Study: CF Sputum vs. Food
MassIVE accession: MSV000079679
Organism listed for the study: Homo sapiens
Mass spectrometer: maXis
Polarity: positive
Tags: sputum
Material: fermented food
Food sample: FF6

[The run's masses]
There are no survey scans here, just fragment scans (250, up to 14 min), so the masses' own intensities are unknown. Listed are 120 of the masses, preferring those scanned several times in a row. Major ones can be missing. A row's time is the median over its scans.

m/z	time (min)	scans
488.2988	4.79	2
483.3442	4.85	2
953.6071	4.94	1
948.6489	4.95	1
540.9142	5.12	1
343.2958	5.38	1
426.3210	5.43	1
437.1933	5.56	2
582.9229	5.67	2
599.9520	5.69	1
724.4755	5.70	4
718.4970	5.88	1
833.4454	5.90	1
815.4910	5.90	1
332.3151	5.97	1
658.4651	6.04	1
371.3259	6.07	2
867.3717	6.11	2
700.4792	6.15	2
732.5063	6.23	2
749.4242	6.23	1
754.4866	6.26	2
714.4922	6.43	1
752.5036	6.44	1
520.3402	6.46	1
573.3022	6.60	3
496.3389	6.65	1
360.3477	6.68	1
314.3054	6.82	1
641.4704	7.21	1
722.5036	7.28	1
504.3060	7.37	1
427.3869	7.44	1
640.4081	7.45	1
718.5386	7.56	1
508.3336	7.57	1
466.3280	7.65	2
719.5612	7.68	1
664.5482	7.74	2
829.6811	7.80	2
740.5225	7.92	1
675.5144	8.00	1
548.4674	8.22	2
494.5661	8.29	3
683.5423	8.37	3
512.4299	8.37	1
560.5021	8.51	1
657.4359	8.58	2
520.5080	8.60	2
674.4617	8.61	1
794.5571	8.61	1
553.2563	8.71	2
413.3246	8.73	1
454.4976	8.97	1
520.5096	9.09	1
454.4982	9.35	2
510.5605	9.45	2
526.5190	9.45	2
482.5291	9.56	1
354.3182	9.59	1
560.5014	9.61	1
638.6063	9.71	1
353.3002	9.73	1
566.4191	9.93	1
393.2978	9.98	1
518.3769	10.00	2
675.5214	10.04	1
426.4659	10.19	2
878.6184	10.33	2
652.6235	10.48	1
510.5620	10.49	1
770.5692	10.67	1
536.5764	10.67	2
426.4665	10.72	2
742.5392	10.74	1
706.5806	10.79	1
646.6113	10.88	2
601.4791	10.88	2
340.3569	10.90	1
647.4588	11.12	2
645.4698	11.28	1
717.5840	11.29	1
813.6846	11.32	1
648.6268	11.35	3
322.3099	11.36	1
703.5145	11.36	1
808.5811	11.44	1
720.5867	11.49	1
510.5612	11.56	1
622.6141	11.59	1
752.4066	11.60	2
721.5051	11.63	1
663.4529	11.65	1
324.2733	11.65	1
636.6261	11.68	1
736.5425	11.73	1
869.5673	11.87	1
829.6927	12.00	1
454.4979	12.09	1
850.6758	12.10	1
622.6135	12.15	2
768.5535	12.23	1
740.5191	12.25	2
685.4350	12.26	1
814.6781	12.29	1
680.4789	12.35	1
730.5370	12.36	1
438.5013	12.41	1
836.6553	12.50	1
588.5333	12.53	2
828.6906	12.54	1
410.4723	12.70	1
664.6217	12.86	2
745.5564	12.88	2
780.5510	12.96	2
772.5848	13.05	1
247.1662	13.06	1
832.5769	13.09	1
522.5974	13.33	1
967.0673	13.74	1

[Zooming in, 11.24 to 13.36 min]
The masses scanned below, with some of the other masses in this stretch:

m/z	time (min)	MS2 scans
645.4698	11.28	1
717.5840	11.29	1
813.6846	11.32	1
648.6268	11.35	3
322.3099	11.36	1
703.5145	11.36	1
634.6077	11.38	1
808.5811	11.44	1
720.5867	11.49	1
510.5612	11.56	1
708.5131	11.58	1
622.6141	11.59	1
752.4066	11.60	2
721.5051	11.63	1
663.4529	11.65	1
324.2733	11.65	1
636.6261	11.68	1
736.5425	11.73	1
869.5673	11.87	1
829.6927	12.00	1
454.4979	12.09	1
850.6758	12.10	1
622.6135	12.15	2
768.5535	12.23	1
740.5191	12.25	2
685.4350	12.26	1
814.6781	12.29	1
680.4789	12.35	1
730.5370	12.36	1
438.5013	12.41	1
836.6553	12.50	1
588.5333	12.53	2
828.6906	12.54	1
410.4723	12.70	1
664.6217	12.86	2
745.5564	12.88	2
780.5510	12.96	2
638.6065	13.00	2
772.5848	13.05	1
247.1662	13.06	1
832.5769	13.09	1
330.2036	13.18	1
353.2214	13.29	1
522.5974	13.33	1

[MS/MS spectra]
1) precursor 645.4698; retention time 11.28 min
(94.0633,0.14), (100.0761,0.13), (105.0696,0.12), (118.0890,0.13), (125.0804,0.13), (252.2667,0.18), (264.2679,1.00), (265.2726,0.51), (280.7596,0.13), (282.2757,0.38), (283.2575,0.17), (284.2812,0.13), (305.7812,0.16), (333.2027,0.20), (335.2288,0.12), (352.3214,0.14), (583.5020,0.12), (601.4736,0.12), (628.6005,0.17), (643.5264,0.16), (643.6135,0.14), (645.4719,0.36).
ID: Small ions: 105.0696 C8H9+, 100.0761 C5H10NO+.

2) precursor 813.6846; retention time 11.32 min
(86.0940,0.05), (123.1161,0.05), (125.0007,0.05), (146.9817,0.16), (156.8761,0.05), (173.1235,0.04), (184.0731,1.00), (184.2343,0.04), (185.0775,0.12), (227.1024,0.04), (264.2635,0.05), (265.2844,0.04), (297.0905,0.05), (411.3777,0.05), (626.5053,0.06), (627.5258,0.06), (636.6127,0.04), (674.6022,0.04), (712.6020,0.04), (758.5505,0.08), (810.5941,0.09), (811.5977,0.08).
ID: Likely the lipid SM 42:2;O2 (C47H93N2O6P, [M+H]+). Estimated probability 0.78.
Peak formulas, by exact mass:
- 712.6020 C42H83NO5P+ (loss of C5H11NO)
- 627.5258 C36H72N2O4P+ (loss of C11H22O2)
- 125.0007 C2H6O4P+
- 123.1161 C9H15+

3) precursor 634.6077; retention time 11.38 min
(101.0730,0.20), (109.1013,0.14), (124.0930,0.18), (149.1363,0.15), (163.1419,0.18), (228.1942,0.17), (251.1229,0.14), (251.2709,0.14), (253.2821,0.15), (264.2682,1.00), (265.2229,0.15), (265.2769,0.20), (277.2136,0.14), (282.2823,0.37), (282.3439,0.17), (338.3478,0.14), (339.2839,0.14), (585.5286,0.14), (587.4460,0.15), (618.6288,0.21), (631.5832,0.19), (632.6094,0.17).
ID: Small ions: 109.1013 C8H13+.

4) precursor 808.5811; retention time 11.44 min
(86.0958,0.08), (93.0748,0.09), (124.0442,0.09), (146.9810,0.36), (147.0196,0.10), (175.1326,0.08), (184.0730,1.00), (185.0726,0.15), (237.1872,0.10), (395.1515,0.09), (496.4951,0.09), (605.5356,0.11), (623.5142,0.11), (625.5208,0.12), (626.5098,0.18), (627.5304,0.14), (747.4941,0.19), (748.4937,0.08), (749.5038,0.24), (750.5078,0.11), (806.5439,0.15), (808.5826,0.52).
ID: Tentative composition C44H84NNaO8P+. Estimated probability 0.60.
Peak formulas, by exact mass:
- 808.5826 precursor
- 175.1326 C9H19O3+
- 146.9810 C2H5NaO4P+
- 86.0958 C5H12N+

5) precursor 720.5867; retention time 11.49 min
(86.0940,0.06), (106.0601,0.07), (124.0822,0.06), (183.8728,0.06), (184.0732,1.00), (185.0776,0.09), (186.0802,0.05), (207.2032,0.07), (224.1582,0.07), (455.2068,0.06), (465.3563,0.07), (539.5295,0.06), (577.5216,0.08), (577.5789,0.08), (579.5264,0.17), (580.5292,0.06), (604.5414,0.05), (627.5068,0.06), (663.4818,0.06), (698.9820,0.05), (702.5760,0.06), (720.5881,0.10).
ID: ether phosphatidylcholine; PC O-32:0; C40H82NO7P; [M+H]+. Only the total of carbons and double bonds is known.
Peak formulas, by exact mass:
- 720.5881 precursor
- 604.5414 C35H75NO4P+ (loss of C5H8O3)
- 577.5216 C37H69O4+

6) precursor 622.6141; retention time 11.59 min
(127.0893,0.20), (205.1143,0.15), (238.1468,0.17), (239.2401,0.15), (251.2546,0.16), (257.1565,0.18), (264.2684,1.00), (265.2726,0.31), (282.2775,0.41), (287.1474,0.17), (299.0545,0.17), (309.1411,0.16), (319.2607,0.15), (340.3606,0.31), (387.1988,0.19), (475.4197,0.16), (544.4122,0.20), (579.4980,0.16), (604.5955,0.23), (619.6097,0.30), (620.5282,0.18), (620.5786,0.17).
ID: Level 3: Cer 18:1;O2/22:0 | C40H79NO3 | [M+H]+.

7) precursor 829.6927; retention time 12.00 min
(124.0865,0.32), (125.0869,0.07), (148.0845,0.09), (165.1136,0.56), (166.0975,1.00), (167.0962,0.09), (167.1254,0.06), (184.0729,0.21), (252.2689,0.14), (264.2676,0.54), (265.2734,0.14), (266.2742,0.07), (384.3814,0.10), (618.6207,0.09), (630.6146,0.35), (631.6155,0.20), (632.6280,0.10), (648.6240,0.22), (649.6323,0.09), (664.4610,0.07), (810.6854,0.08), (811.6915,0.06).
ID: Tentative composition C48H94NO9+. The selected precursor is its M+1 isotope peak.

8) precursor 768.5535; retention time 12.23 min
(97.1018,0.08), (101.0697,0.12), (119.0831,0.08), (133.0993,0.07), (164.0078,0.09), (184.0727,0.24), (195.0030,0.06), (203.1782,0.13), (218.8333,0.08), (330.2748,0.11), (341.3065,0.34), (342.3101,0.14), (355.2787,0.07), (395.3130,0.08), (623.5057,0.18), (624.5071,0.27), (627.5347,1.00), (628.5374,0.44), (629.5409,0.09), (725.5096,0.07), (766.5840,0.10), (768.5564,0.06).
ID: The ion is C43H79NO8P+. Estimated probability 1.00. Likely class: Glycerophospholipids.
Peak formulas, by exact mass:
- 768.5564 precursor
- 725.5096 C41H74O8P+ (loss of C2H5N)
- 627.5347 C41H71O4+ (loss of C2H8NO4P)
- 623.5057 C41H67O4+
- 341.3065 C21H41O3+
- 97.1018 C7H13+

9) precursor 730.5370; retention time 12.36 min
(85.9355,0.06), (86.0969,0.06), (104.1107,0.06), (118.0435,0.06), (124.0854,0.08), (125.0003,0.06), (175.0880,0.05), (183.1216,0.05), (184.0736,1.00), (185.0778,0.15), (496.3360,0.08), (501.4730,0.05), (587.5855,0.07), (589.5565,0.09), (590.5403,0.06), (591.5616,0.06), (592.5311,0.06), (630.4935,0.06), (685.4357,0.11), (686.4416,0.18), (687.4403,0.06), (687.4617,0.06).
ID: [M+H]+ of PC 32:2, C40H76NO8P (rule-based lipid annotation).
Peak formulas, by exact mass:
- 592.5311 C37H70NO4+ (loss of C3H7O4P)
- 589.5565 C39H73O3+ (loss of CH4NO5P)
- 125.0003 C2H6O4P+
- 86.0969 C5H12N+

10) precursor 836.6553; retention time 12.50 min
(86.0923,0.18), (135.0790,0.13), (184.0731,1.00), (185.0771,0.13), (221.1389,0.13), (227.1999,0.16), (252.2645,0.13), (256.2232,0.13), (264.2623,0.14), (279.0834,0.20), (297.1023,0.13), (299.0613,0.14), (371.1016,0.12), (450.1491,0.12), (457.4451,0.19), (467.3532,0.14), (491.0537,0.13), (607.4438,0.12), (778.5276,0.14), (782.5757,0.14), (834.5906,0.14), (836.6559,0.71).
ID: The ion is best explained as C49H91NO7P+.
Peak formulas, by exact mass:
- 836.6559 precursor
- 467.3532 C27H50NO3P+•
- 227.1999 C14H27O2+

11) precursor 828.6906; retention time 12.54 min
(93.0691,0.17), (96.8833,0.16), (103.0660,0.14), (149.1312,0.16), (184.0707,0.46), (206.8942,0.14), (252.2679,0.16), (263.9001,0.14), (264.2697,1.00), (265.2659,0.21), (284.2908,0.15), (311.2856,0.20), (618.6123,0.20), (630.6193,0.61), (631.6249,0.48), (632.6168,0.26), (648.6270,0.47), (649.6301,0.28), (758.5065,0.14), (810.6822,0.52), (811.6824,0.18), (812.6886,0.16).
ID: Precursor loses H2O to 810.6822, C6H12O6 to 648.6270. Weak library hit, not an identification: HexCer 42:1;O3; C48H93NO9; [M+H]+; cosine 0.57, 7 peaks.

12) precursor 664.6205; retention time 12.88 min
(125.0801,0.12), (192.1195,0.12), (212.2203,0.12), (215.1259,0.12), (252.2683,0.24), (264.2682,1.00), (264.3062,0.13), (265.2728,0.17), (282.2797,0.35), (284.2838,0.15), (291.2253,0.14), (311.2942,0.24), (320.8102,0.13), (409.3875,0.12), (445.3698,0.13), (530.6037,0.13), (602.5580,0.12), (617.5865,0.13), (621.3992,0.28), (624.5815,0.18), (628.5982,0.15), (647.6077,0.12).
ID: Tentative composition C42H82NO4+. A better scan would help confirm this.

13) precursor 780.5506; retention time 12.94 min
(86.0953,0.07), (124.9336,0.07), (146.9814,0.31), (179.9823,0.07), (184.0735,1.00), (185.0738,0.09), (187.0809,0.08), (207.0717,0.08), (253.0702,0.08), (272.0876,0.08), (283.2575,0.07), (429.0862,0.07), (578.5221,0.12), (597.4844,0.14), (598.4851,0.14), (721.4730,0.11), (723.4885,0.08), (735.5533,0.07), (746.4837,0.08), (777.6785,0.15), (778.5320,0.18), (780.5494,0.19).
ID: C44H79NO8P+; most likely C44H78NO8P as [M+H]+. No structure assigned. Estimated probability 0.74. Likely class: Glycerophospholipids.
Peak formulas, by exact mass:
- 780.5494 precursor
- 598.4851 C38H64NO4+ (loss of C6H15O4P)
- 597.4844 C32H70O7P+ (loss of C12H9NO)

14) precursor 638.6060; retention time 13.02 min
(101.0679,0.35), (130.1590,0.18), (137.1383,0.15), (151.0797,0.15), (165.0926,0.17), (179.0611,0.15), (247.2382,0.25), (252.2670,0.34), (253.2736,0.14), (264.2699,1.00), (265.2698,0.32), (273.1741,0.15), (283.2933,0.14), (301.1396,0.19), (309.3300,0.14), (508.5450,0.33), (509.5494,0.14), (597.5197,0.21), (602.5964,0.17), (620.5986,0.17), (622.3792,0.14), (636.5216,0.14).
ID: Tentative composition C40H80NO4+. Some main peaks are unassigned, so the spectrum may be mixed.

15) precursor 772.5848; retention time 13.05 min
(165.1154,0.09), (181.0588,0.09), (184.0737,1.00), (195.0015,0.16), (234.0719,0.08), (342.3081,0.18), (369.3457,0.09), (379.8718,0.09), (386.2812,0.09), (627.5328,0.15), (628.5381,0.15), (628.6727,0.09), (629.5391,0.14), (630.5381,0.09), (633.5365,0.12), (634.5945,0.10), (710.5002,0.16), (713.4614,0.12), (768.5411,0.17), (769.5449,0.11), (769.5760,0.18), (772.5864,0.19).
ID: Tentative composition C43H83NO8P+. Estimated probability 0.78. Likely class: Glycerophospholipids.
Peak formulas, by exact mass:
- 772.5864 precursor
- 633.5365 C40H74O3P+ (loss of C3H9NO5)
- 627.5328 C41H71O4+
- 386.2812 C21H41NO3P+

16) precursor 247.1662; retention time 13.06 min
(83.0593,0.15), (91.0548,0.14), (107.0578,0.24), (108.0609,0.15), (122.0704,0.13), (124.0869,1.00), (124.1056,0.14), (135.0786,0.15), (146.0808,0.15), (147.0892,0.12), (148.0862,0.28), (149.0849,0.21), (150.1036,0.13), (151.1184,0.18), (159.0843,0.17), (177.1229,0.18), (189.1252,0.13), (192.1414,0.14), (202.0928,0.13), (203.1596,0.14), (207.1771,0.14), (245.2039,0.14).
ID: Tentative composition C12H19N6+. A better scan would help confirm this. Some main peaks are unassigned, so the spectrum may be mixed.

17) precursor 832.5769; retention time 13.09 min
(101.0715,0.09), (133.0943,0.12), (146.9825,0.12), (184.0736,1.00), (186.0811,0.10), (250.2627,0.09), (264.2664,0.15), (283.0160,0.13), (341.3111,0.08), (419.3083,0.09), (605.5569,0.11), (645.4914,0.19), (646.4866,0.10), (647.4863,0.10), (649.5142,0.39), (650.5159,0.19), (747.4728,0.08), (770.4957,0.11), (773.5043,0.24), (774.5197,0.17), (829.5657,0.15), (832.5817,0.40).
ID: Precursor loses C3H9N to 773.5043. Small ions: 101.0715 C4H9N2O+.

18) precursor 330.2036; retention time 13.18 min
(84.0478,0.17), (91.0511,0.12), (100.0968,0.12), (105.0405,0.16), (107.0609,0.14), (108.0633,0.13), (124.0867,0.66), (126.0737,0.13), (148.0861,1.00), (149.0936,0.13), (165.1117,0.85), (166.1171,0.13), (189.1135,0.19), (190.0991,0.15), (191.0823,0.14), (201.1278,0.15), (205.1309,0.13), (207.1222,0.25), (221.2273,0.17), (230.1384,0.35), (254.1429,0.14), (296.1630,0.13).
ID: Small ions: 124.0867 C6H10N3+, 107.0609 C6H7N2+.

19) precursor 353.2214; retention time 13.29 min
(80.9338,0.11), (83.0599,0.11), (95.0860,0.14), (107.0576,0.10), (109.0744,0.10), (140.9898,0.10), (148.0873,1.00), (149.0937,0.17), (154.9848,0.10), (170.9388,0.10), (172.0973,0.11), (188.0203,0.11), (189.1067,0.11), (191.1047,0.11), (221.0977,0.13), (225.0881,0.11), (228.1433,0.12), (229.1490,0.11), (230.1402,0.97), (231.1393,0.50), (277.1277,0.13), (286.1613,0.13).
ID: Small ions: 95.0860 C7H11+, 83.0599 C4H7N2+.

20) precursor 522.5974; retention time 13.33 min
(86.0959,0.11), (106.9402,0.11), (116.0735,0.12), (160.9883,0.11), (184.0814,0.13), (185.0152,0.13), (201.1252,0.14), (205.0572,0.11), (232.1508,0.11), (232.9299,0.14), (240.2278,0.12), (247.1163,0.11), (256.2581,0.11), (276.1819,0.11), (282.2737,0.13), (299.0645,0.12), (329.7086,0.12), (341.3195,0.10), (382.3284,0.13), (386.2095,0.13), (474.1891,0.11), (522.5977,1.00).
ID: Tentative composition C36H76N+. Some main peaks are unassigned, so the spectrum may be mixed.

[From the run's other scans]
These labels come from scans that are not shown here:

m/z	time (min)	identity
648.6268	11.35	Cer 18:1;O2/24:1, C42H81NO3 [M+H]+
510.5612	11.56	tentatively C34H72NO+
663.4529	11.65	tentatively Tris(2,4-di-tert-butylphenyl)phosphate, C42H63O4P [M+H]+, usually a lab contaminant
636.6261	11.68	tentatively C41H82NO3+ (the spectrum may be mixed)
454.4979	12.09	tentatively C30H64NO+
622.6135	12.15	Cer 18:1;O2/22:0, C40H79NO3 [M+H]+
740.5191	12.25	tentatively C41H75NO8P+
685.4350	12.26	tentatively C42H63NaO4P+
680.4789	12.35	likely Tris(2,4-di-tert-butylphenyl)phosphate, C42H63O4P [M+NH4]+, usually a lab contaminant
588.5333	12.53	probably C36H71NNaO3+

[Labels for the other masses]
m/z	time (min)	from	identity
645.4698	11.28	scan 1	not assigned
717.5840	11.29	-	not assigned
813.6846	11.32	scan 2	likely SM 42:2;O2, C47H93N2O6P [M+H]+
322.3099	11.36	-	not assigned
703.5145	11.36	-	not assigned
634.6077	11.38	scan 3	not assigned
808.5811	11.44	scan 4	tentatively C44H84NNaO8P+
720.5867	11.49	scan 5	PC O-32:0, C40H82NO7P [M+H]+
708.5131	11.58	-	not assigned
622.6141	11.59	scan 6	Cer 18:1;O2/22:0, C40H79NO3 [M+H]+
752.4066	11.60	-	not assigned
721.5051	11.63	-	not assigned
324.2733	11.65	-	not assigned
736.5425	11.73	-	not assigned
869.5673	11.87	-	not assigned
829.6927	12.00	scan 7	perhaps an isotope peak of C48H94NO9+
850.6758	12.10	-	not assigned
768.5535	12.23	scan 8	C43H79NO8P+
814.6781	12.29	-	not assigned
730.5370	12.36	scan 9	PC 32:2, C40H76NO8P [M+H]+
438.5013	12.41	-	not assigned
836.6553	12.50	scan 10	C49H91NO7P+
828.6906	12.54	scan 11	not assigned
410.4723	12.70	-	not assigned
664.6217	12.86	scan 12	tentatively C42H82NO4+
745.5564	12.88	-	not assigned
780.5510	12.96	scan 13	probably C44H78NO8P [M+H]+
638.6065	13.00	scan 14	tentatively C40H80NO4+ (the spectrum may be mixed)
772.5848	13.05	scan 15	tentatively C43H83NO8P+
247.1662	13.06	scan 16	tentatively C12H19N6+ (the spectrum may be mixed)
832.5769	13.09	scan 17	not assigned
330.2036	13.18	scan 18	not assigned
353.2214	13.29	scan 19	not assigned
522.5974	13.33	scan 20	tentatively C36H76N+ (the spectrum may be mixed)